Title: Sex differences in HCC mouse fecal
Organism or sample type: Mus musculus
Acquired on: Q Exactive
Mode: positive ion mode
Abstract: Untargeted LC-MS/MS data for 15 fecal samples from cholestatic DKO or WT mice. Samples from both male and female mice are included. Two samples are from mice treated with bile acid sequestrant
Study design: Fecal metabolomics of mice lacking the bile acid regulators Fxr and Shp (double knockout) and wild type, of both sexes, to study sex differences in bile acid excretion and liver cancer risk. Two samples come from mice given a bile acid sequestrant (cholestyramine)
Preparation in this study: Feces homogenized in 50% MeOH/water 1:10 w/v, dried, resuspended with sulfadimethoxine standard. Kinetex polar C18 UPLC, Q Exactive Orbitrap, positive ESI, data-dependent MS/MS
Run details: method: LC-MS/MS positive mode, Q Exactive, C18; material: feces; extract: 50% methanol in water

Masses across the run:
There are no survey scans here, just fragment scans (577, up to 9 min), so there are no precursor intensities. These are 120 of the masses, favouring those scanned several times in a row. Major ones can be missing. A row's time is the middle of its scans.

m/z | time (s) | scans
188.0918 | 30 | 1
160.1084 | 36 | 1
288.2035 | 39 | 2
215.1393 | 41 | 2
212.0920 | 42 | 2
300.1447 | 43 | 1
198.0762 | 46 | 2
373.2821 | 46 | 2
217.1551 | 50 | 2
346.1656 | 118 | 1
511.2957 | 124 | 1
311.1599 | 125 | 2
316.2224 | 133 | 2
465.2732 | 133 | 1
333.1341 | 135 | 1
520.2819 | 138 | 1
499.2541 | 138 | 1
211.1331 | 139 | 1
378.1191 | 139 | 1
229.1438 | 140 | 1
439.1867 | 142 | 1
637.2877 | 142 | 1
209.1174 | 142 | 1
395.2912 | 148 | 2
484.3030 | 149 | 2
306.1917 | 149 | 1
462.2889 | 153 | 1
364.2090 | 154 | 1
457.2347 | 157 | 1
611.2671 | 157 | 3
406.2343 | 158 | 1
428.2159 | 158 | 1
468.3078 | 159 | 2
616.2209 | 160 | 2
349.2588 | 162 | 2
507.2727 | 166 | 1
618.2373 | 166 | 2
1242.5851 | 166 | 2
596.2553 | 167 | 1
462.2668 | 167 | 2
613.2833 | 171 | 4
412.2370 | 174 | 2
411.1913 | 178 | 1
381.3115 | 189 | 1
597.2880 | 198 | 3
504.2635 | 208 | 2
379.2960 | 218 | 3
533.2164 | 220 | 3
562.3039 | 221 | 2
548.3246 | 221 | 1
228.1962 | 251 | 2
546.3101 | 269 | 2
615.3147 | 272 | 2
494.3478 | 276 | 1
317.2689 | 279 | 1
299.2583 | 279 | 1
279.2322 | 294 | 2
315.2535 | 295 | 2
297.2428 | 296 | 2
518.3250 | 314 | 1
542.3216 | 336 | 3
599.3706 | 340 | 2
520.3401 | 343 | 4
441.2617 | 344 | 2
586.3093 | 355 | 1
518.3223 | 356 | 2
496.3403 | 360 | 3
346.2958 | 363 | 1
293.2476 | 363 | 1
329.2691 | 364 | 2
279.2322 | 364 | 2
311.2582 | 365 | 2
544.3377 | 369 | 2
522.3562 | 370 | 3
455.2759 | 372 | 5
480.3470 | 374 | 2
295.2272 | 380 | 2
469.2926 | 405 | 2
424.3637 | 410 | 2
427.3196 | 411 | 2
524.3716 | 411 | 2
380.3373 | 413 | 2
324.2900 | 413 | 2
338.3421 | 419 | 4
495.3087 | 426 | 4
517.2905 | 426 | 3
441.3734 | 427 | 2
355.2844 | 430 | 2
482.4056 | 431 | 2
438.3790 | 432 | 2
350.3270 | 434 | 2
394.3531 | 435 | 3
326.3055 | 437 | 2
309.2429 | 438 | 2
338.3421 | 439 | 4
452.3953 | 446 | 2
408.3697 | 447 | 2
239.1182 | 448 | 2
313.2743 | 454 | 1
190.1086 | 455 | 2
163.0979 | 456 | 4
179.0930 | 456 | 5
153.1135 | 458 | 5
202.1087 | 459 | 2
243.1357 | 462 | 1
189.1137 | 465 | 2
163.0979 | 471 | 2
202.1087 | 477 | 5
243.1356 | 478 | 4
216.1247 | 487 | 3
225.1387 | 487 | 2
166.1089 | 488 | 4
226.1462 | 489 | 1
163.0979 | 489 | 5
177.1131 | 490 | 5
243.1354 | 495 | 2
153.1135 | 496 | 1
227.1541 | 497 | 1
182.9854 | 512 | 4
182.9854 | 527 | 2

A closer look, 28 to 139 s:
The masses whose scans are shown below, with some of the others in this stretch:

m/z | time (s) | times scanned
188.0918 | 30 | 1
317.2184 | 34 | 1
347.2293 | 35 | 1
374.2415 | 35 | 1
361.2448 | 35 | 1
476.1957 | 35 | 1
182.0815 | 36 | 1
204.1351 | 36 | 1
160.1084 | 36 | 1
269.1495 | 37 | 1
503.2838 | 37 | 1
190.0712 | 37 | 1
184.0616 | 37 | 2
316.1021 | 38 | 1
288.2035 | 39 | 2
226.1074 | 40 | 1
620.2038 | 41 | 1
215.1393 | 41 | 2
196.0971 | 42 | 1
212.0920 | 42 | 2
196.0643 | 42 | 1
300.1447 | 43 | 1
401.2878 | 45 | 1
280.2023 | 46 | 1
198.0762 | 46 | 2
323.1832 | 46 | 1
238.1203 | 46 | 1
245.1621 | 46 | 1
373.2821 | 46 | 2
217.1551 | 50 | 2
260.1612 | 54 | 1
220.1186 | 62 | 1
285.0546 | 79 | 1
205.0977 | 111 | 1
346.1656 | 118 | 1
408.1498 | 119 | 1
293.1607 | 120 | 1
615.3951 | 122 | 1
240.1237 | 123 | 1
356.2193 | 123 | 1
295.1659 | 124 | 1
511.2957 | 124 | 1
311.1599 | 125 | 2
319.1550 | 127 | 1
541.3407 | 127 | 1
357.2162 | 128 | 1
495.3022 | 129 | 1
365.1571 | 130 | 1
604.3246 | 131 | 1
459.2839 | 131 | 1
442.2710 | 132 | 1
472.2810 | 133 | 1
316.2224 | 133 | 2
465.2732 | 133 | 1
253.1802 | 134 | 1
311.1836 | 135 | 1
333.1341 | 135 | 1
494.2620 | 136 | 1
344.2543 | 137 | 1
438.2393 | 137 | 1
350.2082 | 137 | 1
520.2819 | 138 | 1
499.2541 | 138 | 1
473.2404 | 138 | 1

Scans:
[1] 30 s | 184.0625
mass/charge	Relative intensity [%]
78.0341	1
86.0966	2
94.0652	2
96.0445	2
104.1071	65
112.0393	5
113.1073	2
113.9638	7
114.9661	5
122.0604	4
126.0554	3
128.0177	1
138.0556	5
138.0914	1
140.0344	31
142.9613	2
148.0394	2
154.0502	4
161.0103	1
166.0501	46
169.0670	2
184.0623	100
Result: By mass alone: 154.0502 C7H8NO3+, 140.0344 C6H6NO3+, 138.0556 C7H8NO2+, 122.0604 C7H8NO+, 104.1071 C5H14NO+.

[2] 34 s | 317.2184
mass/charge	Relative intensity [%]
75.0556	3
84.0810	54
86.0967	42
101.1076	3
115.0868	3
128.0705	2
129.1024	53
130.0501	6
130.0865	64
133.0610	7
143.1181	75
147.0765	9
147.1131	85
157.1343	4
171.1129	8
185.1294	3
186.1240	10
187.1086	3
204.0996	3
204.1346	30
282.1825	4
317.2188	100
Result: Likely formula C14H28N4O4 ([M+H]+, ion C14H29N4O4+). Likely class: Polypeptides.
Structure candidates for C14H28N4O4 [M+H]+, most likely first: leucylglycyllysine, CC(C)CC(N)C(=O)NCC(=O)NC(CCCCN)C(=O)O, p=9%; isoleucylglycyllysine, CCC(C)C(N)C(=O)NCC(=O)NC(CCCCN)C(=O)O, p=7%; glycylisoleucyllysine, CCC(C)C(NC(=O)CN)C(=O)NC(CCCCN)C(=O)O, p=4%; something else, p=80%
Assigned peaks: 75.0556 C2H7N2O+; 84.0810 C5H10N+; 86.0967 C5H12N+; 129.1024 C6H13N2O+; 130.0501 C5H8NO3+; 130.0865 C6H12NO2+; 133.0610 C4H9N2O3+; 143.1181 C7H15N2O+; 147.0765 C5H11N2O3+; 147.1131 C6H15N2O2+; 157.1343 C8H17N2O+; 171.1129 C8H15N2O2+; 186.1240 C8H16N3O2+; 204.1346 C8H18N3O3+; 282.1825 C14H24N3O3+; 317.2188 C14H29N4O4+ precursor

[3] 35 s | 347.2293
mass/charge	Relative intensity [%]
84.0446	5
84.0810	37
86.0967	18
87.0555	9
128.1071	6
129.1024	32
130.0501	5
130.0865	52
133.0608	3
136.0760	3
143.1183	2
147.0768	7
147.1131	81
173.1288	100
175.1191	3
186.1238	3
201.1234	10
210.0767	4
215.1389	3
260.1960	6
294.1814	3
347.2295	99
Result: [M+H]+ of C15H30N4O5; a weak lead is isoleucylseryllysine, CCC(C)C(N)C(=O)NC(CO)C(=O)NC(CCCCN)C(=O)O or something close to it.
Assigned peaks: 84.0446 C4H6NO+; 84.0810 C5H10N+; 86.0967 C5H12N+; 87.0555 C3H7N2O+; 128.1071 C7H14NO+; 129.1024 C6H13N2O+; 130.0501 C5H8NO3+; 130.0865 C6H12NO2+; 147.0768 C5H11N2O3+; 147.1131 C6H15N2O2+; 173.1288 C8H17N2O2+; 201.1234 C9H17N2O3+; 347.2295 C15H31N4O5+ precursor

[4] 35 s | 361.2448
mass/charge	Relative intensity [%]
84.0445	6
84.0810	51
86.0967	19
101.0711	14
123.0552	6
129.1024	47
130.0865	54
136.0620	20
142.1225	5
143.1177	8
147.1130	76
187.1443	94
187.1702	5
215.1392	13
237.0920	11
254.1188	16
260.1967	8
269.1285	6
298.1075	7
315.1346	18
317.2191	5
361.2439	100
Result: Likely formula C16H32N4O5 ([M+H]+, ion C16H33N4O5+). Likely class: Polypeptides.
Structure candidates for C16H32N4O5 [M+H]+, most likely first: threonylisoleucyllysine, CCC(C)C(NC(=O)C(N)C(C)O)C(=O)NC(CCCCN)C(=O)O, p=18%; threonylleucyllysine, CC(C)CC(NC(=O)C(N)C(C)O)C(=O)NC(CCCCN)C(=O)O, p=5%; something else, p=77%
Assigned peaks: 84.0445 C4H6NO+; 84.0810 C5H10N+; 86.0967 C5H12N+; 101.0711 C4H9N2O+; 123.0552 C6H7N2O+; 129.1024 C6H13N2O+; 130.0865 C6H12NO2+; 142.1225 C8H16NO+; 143.1177 C7H15N2O+; 147.1130 C6H15N2O2+; 187.1443 C9H19N2O2+; 187.1702 C11H23O2+; 215.1392 C10H19N2O3+; 260.1967 C12H26N3O3+; 317.2191 C14H29N4O4+; 361.2439 C16H33N4O5+ precursor

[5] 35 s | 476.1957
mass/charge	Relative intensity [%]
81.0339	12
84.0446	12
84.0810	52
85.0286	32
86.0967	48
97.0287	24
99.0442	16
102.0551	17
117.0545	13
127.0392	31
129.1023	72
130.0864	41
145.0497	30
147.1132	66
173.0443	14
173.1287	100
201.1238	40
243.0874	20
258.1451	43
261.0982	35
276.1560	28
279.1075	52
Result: By mass alone: 173.1287 C8H17N2O2+, 147.1132 C6H15N2O2+, 145.0497 C6H9O4+, 130.0864 C6H12NO2+, 129.1023 C6H13N2O+, 127.0392 C6H7O3+, 117.0545 C5H9O3+, 102.0551 C4H8NO2+, 99.0442 C5H7O2+, 97.0287 C5H5O2+, 86.0967 C5H12N+, 85.0286 C4H5O2+, 84.0810 C5H10N+, 84.0446 C4H6NO+, 81.0339 C5H5O+.

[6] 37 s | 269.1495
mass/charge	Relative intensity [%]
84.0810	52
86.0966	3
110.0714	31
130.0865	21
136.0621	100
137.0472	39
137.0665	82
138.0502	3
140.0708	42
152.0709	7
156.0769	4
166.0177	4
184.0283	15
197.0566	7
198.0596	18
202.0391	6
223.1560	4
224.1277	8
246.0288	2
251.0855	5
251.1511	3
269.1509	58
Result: Best ion formula, uncertain: C13H21N2O4+. This spectrum alone may not be enough to confirm it.

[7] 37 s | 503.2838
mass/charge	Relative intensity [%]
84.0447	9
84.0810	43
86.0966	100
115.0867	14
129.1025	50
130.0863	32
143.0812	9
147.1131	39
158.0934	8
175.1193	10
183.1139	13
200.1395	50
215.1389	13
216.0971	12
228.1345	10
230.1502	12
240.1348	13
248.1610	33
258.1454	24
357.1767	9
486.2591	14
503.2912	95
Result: By mass alone: 147.1131 C6H15N2O2+, 143.0812 C6H11N2O2+, 130.0863 C6H12NO2+, 129.1025 C6H13N2O+, 115.0867 C5H11N2O+, 86.0966 C5H12N+, 84.0810 C5H10N+, 84.0447 C4H6NO+. Ranked ion formulas (unconfirmed): C21H39N6O8+ 0.10.

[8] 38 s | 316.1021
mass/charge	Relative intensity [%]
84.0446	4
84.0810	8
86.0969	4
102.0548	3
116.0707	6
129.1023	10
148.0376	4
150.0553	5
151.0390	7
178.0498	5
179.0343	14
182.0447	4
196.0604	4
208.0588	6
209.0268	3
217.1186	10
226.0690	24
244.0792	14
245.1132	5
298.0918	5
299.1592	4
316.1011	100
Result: Precursor loses H2O to 298.0918. By mass alone: 129.1023 C6H13N2O+, 116.0707 C5H10NO2+, 102.0548 C4H8NO2+, 86.0969 C5H12N+, 84.0810 C5H10N+, 84.0446 C4H6NO+.

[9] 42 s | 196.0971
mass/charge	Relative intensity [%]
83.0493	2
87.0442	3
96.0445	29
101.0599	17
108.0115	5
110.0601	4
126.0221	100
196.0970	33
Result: The ion is C10H14NO3+. Much of the strong signal is not assigned to this ion.

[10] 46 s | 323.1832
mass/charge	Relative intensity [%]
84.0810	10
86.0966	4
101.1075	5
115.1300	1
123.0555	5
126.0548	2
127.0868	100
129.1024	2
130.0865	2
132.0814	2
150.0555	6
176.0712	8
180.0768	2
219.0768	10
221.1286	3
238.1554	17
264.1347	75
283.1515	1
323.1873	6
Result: Best ion formula, uncertain: C14H23N6O3+.
Assigned peaks: 84.0810 C5H10N+; 101.1075 C5H13N2+; 123.0555 C6H7N2O+; 127.0868 C6H11N2O+; 150.0555 C8H8NO2+; 176.0712 C10H10NO2+; 219.0768 C11H11N2O3+; 238.1554 C12H20N3O2+; 264.1347 C13H18N3O3+

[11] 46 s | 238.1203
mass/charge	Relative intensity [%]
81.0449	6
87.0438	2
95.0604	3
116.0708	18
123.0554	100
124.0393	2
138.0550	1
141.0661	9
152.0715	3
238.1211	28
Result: By mass alone: 141.0661 C6H9N2O2+, 123.0554 C6H7N2O+, 116.0708 C5H10NO2+, 81.0449 C4H5N2+.

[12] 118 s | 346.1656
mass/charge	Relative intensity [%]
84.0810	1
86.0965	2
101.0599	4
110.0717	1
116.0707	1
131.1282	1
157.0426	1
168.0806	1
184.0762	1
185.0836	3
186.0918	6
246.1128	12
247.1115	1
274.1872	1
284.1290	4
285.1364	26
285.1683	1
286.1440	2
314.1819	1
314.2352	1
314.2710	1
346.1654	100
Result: Ranked ion formulas (unconfirmed): C19H24NO5+ 0.79. Under C19H24NO5+: peaks explained: 286.1440 C17H20NO3+, 284.1290 C17H18NO3+, 246.1128 C14H16NO3+, 186.0918 C12H12NO+, 101.0599 C5H9O2+, 86.0965 C5H12N+, 84.0810 C5H10N+.

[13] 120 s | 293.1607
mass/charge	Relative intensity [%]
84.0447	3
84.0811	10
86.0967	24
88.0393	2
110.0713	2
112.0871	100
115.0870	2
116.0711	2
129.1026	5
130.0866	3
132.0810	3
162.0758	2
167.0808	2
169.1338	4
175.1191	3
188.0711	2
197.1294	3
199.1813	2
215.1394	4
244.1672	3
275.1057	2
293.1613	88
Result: By mass alone: 129.1026 C6H13N2O+, 112.0871 C5H10N3+, 86.0967 C5H12N+, 84.0811 C5H10N+. Ranked ion formulas (unconfirmed): C14H21N4O3+ 0.29.

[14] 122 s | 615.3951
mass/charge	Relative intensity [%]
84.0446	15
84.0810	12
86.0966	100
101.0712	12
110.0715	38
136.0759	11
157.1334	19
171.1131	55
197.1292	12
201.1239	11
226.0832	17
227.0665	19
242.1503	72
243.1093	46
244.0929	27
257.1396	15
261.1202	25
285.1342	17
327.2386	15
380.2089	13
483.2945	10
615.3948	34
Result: By mass alone: 171.1131 C8H15N2O2+, 157.1334 C8H17N2O+, 136.0759 C8H10NO+, 110.0715 C5H8N3+, 101.0712 C4H9N2O+, 86.0966 C5H12N+, 84.0810 C5H10N+, 84.0446 C4H6NO+.

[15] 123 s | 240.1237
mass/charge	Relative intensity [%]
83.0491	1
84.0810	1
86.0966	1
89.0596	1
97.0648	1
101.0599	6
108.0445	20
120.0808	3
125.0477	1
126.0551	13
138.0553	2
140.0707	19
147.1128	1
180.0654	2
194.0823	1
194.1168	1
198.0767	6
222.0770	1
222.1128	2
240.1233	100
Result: Likely formula C12H17NO4 ([M+H]+, ion C12H18NO4+). A better scan would help confirm this.
Assigned peaks: 83.0491 C5H7O+; 84.0810 C5H10N+; 86.0966 C5H12N+; 101.0599 C5H9O2+; 108.0445 C6H6NO+; 120.0808 C8H10N+; 126.0551 C6H8NO2+; 138.0553 C7H8NO2+; 140.0707 C7H10NO2+; 180.0654 C9H10NO3+; 198.0767 C9H12NO4+; 222.1128 C12H16NO3+; 240.1233 C12H18NO4+ precursor

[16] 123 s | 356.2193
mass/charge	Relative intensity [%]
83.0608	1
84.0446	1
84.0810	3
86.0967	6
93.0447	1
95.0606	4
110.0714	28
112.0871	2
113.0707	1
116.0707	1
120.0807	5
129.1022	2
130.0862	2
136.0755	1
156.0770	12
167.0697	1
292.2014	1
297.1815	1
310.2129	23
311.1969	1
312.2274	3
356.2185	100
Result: Likely formula C17H29N3O5 ([M+H]+, ion C17H30N3O5+). Likely class: Carboxylic acids and derivatives.
Assigned peaks: 83.0608 C4H7N2+; 84.0810 C5H10N+; 86.0967 C5H12N+; 95.0606 C5H7N2+; 110.0714 C5H8N3+; 112.0871 C5H10N3+; 116.0707 C5H10NO2+; 120.0807 C8H10N+; 129.1022 C6H13N2O+; 130.0862 C6H12NO2+; 156.0770 C6H10N3O2+; 297.1815 C15H25N2O4+; 310.2129 C16H28N3O3+; 311.1969 C16H27N2O4+; 312.2274 C16H30N3O3+; 356.2185 C17H30N3O5+ precursor

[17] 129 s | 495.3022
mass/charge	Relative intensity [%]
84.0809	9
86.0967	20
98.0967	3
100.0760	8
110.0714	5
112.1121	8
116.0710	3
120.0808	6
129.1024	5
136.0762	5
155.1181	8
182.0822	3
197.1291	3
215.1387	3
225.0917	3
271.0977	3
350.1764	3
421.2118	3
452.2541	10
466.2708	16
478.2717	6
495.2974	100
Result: By mass alone: 155.1181 C8H15N2O+, 136.0762 C8H10NO+, 129.1024 C6H13N2O+, 120.0808 C8H10N+, 116.0710 C5H10NO2+, 112.1121 C7H14N+, 110.0714 C5H8N3+, 100.0760 C5H10NO+, 98.0967 C6H12N+, 86.0967 C5H12N+, 84.0809 C5H10N+.

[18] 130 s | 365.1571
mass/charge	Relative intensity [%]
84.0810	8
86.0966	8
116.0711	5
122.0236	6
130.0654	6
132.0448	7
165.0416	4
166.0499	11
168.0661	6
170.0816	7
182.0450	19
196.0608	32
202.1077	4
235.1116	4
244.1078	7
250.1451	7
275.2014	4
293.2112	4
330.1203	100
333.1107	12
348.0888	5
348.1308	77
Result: Best ion formula, uncertain: C15H21N6O5+.
Assigned peaks: 84.0810 C5H10N+; 86.0966 C5H12N+; 116.0711 C5H10NO2+; 122.0236 C6H4NO2+; 130.0654 C9H8N+; 132.0448 C8H6NO+; 165.0416 C6H5N4O2+; 166.0499 C8H8NO3+; 168.0661 C8H10NO3+; 170.0816 C8H12NO3+; 182.0450 C8H8NO4+; 196.0608 C9H10NO4+; 202.1077 C9H16NO4+; 244.1078 C13H14N3O2+; 330.1203 C15H16N5O4+; 348.1308 C15H18N5O5+

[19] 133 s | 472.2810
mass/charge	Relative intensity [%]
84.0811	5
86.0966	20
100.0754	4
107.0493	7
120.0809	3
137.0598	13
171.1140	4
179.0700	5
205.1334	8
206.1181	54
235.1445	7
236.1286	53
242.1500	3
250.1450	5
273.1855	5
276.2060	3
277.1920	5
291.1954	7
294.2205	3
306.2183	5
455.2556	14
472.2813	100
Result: Best ion formula, uncertain: C26H38N3O5+.
Assigned peaks: 84.0811 C5H10N+; 86.0966 C5H12N+; 100.0754 C5H10NO+; 107.0493 C7H7O+; 120.0809 C8H10N+; 137.0598 C8H9O2+; 171.1140 C8H15N2O2+; 179.0700 C10H11O3+; 205.1334 C12H17N2O+; 206.1181 C12H16NO2+; 235.1445 C13H19N2O2+; 236.1286 C13H18NO3+; 242.1500 C11H20N3O3+; 250.1450 C14H20NO3+; 273.1855 C18H25O2+; 277.1920 C16H25N2O2+; 291.1954 C18H27O3+; 306.2183 C17H28N3O2+; 455.2556 C26H35N2O5+; 472.2813 C26H38N3O5+ precursor

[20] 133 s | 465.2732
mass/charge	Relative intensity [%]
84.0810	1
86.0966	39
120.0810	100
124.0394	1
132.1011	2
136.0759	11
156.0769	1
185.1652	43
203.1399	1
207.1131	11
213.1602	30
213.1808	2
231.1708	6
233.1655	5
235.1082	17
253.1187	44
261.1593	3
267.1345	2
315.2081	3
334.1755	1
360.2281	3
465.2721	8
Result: Likely formula C23H36N4O6 ([M+H]+, ion C23H37N4O6+). Likely class: Polypeptides.
Structure candidates for C23H36N4O6 [M+H]+, most likely first: CC(C)CC(NC(=O)C(N)C(C)C)C(=O)NC(Cc1ccccc1)C(=O)NC(CO)C(=O)O (in silico), p=13%; CCC(C)C(NC(=O)C(N)C(C)C)C(=O)NC(Cc1ccccc1)C(=O)NC(CO)C(=O)O (in silico), p=5%; something else, p=82%
Assigned peaks: 86.0966 C5H12N+; 120.0810 C8H10N+; 136.0759 C8H10NO+; 185.1652 C10H21N2O+; 207.1131 C11H15N2O2+; 213.1602 C11H21N2O2+; 231.1708 C11H23N2O3+; 233.1655 C14H21N2O+; 235.1082 C12H15N2O3+; 253.1187 C12H17N2O4+; 465.2721 C23H37N4O6+ precursor

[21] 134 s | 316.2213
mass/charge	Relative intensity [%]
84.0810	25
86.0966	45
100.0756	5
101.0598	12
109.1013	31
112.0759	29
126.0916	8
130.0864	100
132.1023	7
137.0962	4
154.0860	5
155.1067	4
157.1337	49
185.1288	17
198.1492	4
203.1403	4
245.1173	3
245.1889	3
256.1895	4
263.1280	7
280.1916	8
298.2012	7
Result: By mass alone: 157.1337 C8H17N2O+, 132.1023 C6H14NO2+, 130.0864 C6H12NO2+, 126.0916 C7H12NO+, 112.0759 C6H10NO+, 109.1013 C8H13+, 101.0598 C5H9O2+, 86.0966 C5H12N+, 84.0810 C5H10N+.

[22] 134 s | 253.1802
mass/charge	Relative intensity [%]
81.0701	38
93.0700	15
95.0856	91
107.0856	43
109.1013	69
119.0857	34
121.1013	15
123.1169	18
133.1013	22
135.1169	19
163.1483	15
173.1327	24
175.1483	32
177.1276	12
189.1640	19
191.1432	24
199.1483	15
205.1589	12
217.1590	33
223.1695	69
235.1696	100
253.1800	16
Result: Likely formula C15H24O3 ([M+H]+, ion C15H25O3+).
Assigned peaks: 81.0701 C6H9+; 93.0700 C7H9+; 95.0856 C7H11+; 107.0856 C8H11+; 109.1013 C8H13+; 119.0857 C9H11+; 121.1013 C9H13+; 123.1169 C9H15+; 133.1013 C10H13+; 135.1169 C10H15+; 163.1483 C12H19+; 173.1327 C13H17+; 175.1483 C13H19+; 177.1276 C12H17O+; 189.1640 C14H21+; 191.1432 C13H19O+; 199.1483 C15H19+; 205.1589 C14H21O+; 217.1590 C15H21O+; 223.1695 C14H23O2+; 235.1696 C15H23O2+; 253.1800 C15H25O3+ precursor

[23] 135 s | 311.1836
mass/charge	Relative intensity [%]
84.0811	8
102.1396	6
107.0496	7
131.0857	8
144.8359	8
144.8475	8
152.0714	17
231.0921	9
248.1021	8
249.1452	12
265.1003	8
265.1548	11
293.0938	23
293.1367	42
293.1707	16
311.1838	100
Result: By mass alone: 131.0857 C10H11+, 107.0496 C7H7O+, 84.0811 C5H10N+.

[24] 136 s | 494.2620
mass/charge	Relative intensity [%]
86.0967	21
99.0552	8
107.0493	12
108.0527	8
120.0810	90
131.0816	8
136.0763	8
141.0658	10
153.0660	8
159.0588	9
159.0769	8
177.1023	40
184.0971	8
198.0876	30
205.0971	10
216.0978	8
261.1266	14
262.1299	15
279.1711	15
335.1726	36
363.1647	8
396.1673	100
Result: Best ion formula, uncertain: C23H36N5O7+.
Structure candidates for C23H35N5O7 [M+H]+, most likely first: CCC(C)C(NC(=O)C(Cc1ccccc1)NC(=O)CNC(=O)CNC(=O)C(N)C(C)O)C(=O)O (in silico), p=12%; something else, p=88%
Assigned peaks: 86.0967 C5H12N+; 99.0552 C4H7N2O+; 107.0493 C7H7O+; 120.0810 C8H10N+; 131.0816 C5H11N2O2+; 136.0763 C8H10NO+; 141.0658 C6H9N2O2+; 153.0660 C7H9N2O2+; 159.0769 C6H11N2O3+; 177.1023 C10H13N2O+; 184.0971 C9H14NO3+; 198.0876 C8H12N3O3+; 205.0971 C11H13N2O2+; 216.0978 C8H14N3O4+; 261.1266 C17H15N3+•; 262.1299 C12H16N5O2+; 279.1711 C15H23N2O3+; 335.1726 C16H23N4O4+; 396.1673 C20H22N5O4+

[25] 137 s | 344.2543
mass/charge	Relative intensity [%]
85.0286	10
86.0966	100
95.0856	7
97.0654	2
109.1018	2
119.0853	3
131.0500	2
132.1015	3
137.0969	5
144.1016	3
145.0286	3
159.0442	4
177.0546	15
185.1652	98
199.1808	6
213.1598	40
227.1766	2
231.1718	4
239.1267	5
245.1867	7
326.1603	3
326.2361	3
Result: [M+H]+ of C17H33N3O4; a weak lead is Val-Leu-Ile, CCC(C)C(NC(=O)C(CC(C)C)NC(=O)C(N)C(C)C)C(=O)O or something close to it. Likely class: Polypeptides.
Assigned peaks: 85.0286 C4H5O2+; 86.0966 C5H12N+; 95.0856 C7H11+; 137.0969 C9H13O+; 159.0442 C10H7O2+; 177.0546 C10H9O3+; 185.1652 C10H21N2O+; 199.1808 C11H23N2O+; 213.1598 C11H21N2O2+; 245.1867 C12H25N2O3+

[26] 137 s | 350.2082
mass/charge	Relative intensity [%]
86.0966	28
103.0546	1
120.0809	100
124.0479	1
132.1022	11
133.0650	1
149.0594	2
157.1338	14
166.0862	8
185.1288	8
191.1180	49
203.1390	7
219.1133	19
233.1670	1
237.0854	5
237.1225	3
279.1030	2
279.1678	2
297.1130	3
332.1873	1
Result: Likely formula C18H27N3O4 ([M+H]+, ion C18H28N3O4+).
Structure candidates for C18H27N3O4 [M+H]+, most likely first: Ala-Phe-Leu, CC(C)CC(NC(=O)C(Cc1ccccc1)NC(=O)C(C)N)C(=O)O, p=16%; Ala-Phe-Ile, CCC(C)C(NC(=O)C(Cc1ccccc1)NC(=O)C(C)N)C(=O)O, p=12%; something else, p=72%
Assigned peaks: 86.0966 C5H12N+; 120.0809 C8H10N+; 132.1022 C6H14NO2+; 157.1338 C8H17N2O+; 166.0862 C9H12NO2+; 185.1288 C9H17N2O2+; 191.1180 C11H15N2O+; 203.1390 C9H19N2O3+; 219.1133 C12H15N2O2+

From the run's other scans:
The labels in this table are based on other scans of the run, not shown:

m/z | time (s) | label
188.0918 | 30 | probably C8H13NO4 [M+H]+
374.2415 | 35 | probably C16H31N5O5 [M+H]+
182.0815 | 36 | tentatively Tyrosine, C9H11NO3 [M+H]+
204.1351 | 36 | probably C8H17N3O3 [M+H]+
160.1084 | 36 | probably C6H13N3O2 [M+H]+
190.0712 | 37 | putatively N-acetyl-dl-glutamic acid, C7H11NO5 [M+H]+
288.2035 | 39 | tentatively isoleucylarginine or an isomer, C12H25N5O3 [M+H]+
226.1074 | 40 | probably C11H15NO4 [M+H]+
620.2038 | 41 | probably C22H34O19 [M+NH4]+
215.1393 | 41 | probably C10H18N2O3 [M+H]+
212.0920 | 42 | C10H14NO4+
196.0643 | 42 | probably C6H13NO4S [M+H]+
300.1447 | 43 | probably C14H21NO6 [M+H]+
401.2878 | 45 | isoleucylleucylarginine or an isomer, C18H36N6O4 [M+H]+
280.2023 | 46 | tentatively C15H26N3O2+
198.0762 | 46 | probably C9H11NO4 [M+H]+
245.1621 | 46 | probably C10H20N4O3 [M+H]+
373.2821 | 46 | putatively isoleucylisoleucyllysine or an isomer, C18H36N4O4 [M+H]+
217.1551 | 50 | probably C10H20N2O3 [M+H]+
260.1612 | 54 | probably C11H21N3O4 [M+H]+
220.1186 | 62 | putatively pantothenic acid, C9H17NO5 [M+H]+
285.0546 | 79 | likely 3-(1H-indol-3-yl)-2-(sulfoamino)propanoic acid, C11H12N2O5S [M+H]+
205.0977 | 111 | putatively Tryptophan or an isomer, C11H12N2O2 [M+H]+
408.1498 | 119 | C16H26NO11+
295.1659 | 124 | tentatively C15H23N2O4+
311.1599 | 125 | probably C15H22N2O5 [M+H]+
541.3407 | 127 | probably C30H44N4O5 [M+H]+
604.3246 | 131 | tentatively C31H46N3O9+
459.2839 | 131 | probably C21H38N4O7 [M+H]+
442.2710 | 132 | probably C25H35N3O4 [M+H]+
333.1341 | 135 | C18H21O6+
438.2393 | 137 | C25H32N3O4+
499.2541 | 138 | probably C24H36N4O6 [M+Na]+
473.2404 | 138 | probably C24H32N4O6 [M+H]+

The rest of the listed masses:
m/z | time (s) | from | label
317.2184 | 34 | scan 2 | probably C14H28N4O4 [M+H]+
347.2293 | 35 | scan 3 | tentatively isoleucylseryllysine or an isomer, C15H30N4O5 [M+H]+
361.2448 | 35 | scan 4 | probably C16H32N4O5 [M+H]+
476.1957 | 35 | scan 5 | unassigned
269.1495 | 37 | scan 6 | tentatively C13H21N2O4+
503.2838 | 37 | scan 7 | unassigned
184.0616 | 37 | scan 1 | unassigned
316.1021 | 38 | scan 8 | unassigned
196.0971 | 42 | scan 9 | probably C10H14NO3+ (the spectrum may be mixed)
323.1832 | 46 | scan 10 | tentatively C14H23N6O3+
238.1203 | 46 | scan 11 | unassigned
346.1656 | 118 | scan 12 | unassigned
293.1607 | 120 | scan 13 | unassigned
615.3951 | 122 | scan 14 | unassigned
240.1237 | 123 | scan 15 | probably C12H17NO4 [M+H]+
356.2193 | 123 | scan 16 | probably C17H29N3O5 [M+H]+
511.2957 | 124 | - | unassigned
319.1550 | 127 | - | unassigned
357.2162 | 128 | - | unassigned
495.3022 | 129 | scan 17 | unassigned
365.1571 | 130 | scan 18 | tentatively C15H21N6O5+
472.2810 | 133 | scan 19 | tentatively C26H38N3O5+
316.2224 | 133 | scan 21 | unassigned
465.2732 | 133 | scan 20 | probably C23H36N4O6 [M+H]+
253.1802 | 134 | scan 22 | probably C15H24O3 [M+H]+
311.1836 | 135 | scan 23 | unassigned
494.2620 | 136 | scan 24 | tentatively C23H36N5O7+
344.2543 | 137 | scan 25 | tentatively Val-Leu-Ile or an isomer, C17H33N3O4 [M+H]+
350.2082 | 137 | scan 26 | probably C18H27N3O4 [M+H]+
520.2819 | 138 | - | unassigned